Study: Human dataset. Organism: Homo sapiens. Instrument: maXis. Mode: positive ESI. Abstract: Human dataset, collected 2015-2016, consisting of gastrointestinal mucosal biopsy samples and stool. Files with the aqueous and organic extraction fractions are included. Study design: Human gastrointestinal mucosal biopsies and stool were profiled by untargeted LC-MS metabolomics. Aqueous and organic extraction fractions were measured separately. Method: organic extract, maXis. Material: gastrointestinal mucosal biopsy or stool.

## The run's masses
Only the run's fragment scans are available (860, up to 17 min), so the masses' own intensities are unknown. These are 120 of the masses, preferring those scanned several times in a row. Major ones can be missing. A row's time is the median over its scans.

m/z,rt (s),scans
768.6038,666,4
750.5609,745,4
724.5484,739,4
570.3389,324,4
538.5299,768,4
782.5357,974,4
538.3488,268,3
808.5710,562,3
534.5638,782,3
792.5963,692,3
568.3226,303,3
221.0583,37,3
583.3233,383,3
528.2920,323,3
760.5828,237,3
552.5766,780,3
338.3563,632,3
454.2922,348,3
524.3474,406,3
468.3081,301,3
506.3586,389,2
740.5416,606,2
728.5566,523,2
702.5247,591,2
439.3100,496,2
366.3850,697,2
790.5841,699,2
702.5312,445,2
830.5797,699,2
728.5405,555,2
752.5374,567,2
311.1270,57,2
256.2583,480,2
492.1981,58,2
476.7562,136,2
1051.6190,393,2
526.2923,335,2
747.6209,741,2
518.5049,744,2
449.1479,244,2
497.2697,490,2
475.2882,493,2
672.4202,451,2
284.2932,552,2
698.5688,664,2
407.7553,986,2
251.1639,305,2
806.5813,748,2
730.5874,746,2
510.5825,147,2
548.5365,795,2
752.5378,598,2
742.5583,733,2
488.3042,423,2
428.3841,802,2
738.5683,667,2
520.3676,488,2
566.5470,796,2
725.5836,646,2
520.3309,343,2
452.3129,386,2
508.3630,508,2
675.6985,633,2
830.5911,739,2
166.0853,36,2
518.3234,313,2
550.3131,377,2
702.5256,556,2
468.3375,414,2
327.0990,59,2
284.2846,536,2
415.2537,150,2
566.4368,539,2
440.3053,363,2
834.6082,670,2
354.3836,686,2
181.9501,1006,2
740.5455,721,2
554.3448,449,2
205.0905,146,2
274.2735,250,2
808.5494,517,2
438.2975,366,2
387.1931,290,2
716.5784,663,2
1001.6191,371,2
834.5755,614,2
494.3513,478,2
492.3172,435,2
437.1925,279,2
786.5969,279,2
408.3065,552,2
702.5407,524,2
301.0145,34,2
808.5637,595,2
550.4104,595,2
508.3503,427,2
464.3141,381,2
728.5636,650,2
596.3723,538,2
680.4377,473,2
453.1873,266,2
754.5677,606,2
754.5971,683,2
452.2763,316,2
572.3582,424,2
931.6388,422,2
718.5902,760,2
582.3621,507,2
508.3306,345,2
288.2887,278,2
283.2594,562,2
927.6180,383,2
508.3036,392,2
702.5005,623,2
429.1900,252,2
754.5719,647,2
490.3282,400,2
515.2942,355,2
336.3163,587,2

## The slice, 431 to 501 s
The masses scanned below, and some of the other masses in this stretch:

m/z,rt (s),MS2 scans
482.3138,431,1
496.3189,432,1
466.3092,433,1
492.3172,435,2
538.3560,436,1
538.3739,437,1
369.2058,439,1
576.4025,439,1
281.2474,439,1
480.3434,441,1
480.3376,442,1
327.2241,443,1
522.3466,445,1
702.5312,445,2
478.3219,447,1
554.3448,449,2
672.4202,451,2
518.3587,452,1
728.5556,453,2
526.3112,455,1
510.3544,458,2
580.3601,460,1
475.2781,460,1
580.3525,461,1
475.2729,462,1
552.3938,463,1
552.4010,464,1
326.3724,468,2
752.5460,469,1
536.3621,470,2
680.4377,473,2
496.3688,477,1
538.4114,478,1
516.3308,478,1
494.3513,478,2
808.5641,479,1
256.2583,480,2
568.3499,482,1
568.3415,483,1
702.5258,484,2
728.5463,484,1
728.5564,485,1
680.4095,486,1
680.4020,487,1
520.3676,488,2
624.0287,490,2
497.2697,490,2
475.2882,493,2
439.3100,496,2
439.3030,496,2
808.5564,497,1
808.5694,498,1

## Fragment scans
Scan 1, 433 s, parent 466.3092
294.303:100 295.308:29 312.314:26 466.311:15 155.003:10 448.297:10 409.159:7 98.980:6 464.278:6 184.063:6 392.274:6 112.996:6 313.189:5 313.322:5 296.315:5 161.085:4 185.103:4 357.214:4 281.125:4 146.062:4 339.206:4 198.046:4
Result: Losses from the precursor: H2O to 448.297. Tentative formulas, best first: C25H44N3O3S+ 0.11. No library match.

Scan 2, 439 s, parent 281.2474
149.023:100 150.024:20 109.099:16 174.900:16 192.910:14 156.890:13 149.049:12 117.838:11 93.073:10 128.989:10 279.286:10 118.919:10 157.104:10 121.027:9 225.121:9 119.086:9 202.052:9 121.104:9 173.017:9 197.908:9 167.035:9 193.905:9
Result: Best ion formula, uncertain: C18H33O2+. This scan alone may not settle the call. Some main peaks are unassigned, so the spectrum may be mixed.

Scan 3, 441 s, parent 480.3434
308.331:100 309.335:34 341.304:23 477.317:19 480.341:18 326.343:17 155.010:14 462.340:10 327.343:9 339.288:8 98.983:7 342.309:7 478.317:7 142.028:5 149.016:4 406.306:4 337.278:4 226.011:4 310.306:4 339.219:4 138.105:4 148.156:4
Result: Tentatively the lipid LPE O-19:1 (C24H50NO6P, [M+H]+). This scan alone may not settle the call. Confidence 0.70.
Assigned peaks: m/z 480.341 C24H51NO6P+ (precursor); m/z 406.306 C21H45NO4P+; m/z 341.304 C21H41O3+; m/z 339.288 C21H39O3+; m/z 308.331 C21H42N+; m/z 155.010 C3H8O5P+

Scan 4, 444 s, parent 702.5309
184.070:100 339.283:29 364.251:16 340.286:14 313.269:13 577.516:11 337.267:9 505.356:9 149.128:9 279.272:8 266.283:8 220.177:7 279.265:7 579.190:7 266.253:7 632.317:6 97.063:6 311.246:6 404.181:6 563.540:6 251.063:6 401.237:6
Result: Formula: undetermined. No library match.

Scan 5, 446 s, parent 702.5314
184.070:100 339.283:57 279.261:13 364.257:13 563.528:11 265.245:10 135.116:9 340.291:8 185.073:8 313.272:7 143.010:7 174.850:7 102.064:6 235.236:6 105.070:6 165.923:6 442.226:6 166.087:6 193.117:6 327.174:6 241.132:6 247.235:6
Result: Low-mass fragments fit 135.116 C10H15+, 105.070 C8H9+. Formula: undetermined. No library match.

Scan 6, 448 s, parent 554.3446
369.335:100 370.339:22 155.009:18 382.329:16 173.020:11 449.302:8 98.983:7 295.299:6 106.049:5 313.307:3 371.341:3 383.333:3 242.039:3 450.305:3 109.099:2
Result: Probably LPS 20:0, C26H52NO9P, as [M+H]+. Confidence 0.76.
Assigned peaks: m/z 449.302 C23H46O6P+; m/z 382.329 C23H44NO3+; m/z 369.335 C23H45O3+; m/z 295.299 C20H39O+; m/z 173.020 C3H10O6P+; m/z 155.009 C3H8O5P+; m/z 106.049 C3H8NO3+; m/z 98.983 H4O4P+

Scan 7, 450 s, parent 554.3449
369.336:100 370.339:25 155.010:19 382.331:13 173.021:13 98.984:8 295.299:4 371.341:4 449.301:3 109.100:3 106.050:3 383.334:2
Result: Probably LPS 20:0, C26H52NO9P, as [M+H]+. Confidence 0.78.
Assigned peaks: m/z 382.331 C23H44NO3+; m/z 369.336 C23H45O3+; m/z 173.021 C3H10O6P+; m/z 155.010 C3H8O5P+; m/z 98.984 H4O4P+

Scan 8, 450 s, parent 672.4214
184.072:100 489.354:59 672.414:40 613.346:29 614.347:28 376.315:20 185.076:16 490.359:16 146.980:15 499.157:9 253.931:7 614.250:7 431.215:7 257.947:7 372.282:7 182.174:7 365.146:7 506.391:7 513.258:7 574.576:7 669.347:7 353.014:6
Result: Best ion formula, uncertain: C33H64NNaO9P+. Confidence 0.76.
Assigned peaks: m/z 672.414 C33H64NNaO9P+ (precursor); m/z 613.346 C30H55NaO9P+; m/z 513.258 C24H43NaO8P+; m/z 376.315 C22H43NNaO2+; m/z 146.980 C2H5NaO4P+

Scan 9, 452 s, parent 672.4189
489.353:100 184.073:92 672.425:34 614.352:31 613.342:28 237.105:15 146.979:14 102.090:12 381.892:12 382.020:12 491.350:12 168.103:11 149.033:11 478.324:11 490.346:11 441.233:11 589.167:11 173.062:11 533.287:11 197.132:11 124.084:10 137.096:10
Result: Best ion formula, uncertain: C33H64NNaO9P+. Confidence 0.76.
Assigned peaks: m/z 672.425 C33H64NNaO9P+ (precursor); m/z 613.342 C30H55NaO9P+; m/z 533.287 C26H46O9P+; m/z 490.346 C27H49NNaO5+; m/z 441.233 C21H39NaO6P+; m/z 197.132 C15H17+; m/z 149.033 C3H11NaO3P+; m/z 146.979 C3HNO6+•; m/z 137.096 C9H13O+

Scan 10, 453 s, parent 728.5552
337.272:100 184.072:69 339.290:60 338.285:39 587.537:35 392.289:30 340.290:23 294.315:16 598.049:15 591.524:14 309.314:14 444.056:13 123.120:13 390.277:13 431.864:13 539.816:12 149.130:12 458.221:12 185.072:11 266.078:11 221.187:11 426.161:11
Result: Best ion formula, uncertain: C41H79NO7P+. Confidence 0.85. Class: Glycerophospholipids.
Assigned peaks: m/z 587.537 C39H71O3+; m/z 392.289 C20H43NO4P+; m/z 339.290 C24H37N+•; m/z 337.272 C21H37O3+; m/z 309.314 C21H41O+; m/z 294.315 C20H40N+; m/z 266.078 C9H17NO6P+

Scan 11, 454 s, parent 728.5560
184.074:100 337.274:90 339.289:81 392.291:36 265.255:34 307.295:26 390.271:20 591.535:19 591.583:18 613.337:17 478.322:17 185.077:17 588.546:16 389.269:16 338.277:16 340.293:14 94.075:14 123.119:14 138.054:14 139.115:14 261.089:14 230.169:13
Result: Best ion formula, uncertain: C41H79NO7P+. Confidence 0.81.
Assigned peaks: m/z 591.535 C38H71O4+; m/z 588.546 C35H75NO3P+; m/z 389.269 C24H37O4+; m/z 339.289 C21H39O3+; m/z 337.274 C21H37O3+; m/z 138.054 C7H8NO2+

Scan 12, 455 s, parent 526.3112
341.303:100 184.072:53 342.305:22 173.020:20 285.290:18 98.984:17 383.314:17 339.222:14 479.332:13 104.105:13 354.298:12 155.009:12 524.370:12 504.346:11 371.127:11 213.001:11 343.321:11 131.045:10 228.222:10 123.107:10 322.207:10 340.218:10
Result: Tentatively the lipid LPS 18:0 (C24H48NO9P, [M+H]+). Confidence 0.56.
Assigned peaks: m/z 383.314 C23H43O4+; m/z 354.298 C21H40NO3+; m/z 343.321 C21H43O3+; m/z 341.303 C21H41O3+; m/z 173.020 C3H10O6P+; m/z 155.009 C3H8O5P+; m/z 98.984 H4O4P+

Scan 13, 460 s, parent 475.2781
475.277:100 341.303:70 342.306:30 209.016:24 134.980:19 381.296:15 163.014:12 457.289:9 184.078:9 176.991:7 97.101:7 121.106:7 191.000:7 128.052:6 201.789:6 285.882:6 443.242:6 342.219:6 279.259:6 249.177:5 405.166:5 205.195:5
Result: Probably LPA 19:0, C22H45O7P, as [M+Na]+. Confidence 0.76.
Assigned peaks: m/z 475.277 C22H45NaO7P+ (precursor); m/z 381.296 C21H42NaO4+; m/z 341.303 C21H41O3+; m/z 205.195 C15H25+; m/z 176.991 C3H7NaO5P+; m/z 134.980 CH5NaO4P+; m/z 97.101 C7H13+

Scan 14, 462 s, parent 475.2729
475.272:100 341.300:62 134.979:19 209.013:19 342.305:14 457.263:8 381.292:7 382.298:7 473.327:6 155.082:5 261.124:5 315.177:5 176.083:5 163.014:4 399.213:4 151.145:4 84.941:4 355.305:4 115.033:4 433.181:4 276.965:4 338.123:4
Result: Losses from the precursor: H2O to 457.263. Formula: undetermined. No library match.

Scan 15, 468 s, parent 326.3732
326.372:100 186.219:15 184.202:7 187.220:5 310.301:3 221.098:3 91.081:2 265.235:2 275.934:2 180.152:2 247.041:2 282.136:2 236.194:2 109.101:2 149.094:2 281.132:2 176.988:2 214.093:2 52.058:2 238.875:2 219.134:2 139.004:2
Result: Low-mass fragments fit 109.101 C8H13+. Formula: undetermined. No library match.

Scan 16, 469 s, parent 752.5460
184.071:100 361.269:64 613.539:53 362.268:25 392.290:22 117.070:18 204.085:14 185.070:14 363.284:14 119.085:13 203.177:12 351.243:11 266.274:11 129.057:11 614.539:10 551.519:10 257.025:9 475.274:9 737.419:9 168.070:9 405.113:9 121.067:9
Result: Low-mass fragments fit 119.085 C9H11+, 117.070 C9H9+. Formula: undetermined. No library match.

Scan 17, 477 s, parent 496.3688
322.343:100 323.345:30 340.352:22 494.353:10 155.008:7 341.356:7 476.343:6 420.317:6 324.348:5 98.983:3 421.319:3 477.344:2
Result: Best ion formula, uncertain: C25H53NO6P+. What was isolated is the M+2 isotope of that ion.

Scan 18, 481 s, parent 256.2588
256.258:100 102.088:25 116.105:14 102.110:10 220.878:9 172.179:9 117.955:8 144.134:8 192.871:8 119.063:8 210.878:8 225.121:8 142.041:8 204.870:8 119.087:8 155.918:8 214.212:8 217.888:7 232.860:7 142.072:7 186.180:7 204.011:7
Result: Losses from the precursor: C3H6 to 214.212. Formula: undetermined. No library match.

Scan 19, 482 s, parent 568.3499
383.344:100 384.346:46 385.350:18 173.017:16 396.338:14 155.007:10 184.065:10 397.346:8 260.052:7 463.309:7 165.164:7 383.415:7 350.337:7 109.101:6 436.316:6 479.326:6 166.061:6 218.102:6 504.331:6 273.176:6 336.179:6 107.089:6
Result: Low-mass fragments fit 165.164 C12H21+, 109.101 C8H13+. Formula: undetermined. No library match.

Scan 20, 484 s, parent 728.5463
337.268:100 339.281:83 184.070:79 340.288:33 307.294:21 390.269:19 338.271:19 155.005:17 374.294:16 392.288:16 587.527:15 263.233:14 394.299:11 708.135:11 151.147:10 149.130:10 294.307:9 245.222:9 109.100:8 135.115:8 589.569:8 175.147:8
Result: Losses from the precursor: C2H8NO4P to 587.527. Low-mass fragments fit 151.147 C11H19+. Formula: undetermined. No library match.

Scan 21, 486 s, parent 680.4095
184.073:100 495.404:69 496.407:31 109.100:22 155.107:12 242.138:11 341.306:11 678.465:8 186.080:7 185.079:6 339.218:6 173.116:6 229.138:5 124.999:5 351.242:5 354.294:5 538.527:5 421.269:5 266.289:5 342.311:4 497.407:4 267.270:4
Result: Tentatively the lipid PS 27:1;O (C33H62NO11P, [M+H]+). Confidence 0.64.
Assigned peaks: m/z 495.404 C30H55O5+; m/z 421.269 C21H42O6P+; m/z 341.306 C24H39N+•; m/z 242.138 C12H20NO4+; m/z 173.116 C9H17O3+; m/z 124.999 C2H6O4P+; m/z 109.100 C8H13+

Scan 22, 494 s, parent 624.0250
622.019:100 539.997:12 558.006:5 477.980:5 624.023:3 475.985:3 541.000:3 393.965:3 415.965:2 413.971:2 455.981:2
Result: Reads as inorganic or metal-containing ion. This scan alone may not settle the call. Confidence 0.73.

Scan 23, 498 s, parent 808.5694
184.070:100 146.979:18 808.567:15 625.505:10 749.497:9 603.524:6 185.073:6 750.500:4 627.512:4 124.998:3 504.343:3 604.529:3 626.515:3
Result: Best ion formula, uncertain: C42H83NO11P+. This scan alone may not settle the call.

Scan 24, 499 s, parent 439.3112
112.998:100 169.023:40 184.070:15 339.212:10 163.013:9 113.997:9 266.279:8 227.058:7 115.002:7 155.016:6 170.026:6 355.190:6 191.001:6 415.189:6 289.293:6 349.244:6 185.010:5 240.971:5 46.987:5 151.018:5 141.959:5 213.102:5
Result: Low-mass fragments fit 169.023 C6H5N2O4+, 115.002 C4H3O4+. Formula: undetermined. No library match.

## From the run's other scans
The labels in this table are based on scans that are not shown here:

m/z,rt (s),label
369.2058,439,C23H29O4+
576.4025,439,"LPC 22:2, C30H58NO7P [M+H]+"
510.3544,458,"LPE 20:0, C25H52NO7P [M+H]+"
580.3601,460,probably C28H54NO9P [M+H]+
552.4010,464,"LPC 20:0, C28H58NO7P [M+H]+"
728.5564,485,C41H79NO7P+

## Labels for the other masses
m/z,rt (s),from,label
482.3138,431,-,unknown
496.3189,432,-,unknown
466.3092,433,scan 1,unknown
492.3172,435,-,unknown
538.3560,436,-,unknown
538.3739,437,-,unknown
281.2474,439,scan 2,tentatively C18H33O2+ (the spectrum may be mixed)
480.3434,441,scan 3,"tentatively LPE O-19:1, C24H50NO6P [M+H]+"
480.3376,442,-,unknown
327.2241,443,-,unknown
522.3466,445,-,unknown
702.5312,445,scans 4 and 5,unknown
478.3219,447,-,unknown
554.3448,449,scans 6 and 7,"likely LPS 20:0, C26H52NO9P [M+H]+"
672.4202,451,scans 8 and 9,tentatively C33H64NNaO9P+
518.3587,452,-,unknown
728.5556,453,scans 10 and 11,tentatively C41H79NO7P+
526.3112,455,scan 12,"tentatively LPS 18:0, C24H48NO9P [M+H]+"
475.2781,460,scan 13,"likely LPA 19:0, C22H45O7P [M+Na]+"
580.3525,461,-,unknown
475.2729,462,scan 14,unknown
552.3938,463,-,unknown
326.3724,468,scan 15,unknown
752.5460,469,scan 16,unknown
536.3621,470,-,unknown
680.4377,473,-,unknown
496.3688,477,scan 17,perhaps an isotope peak of C25H53NO6P+
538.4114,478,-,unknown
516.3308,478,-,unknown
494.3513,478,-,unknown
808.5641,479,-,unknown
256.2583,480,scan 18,unknown
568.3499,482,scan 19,unknown
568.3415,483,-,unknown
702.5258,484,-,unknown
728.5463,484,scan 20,unknown
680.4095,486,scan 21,"tentatively PS 27:1;O, C33H62NO11P [M+H]+"
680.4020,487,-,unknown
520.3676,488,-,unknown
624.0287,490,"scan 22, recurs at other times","probably an inorganic or metal-containing ion (perhaps background, or a peak's tail)"
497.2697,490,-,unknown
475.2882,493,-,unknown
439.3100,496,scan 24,unknown
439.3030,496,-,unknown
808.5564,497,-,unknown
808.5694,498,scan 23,tentatively C42H83NO11P+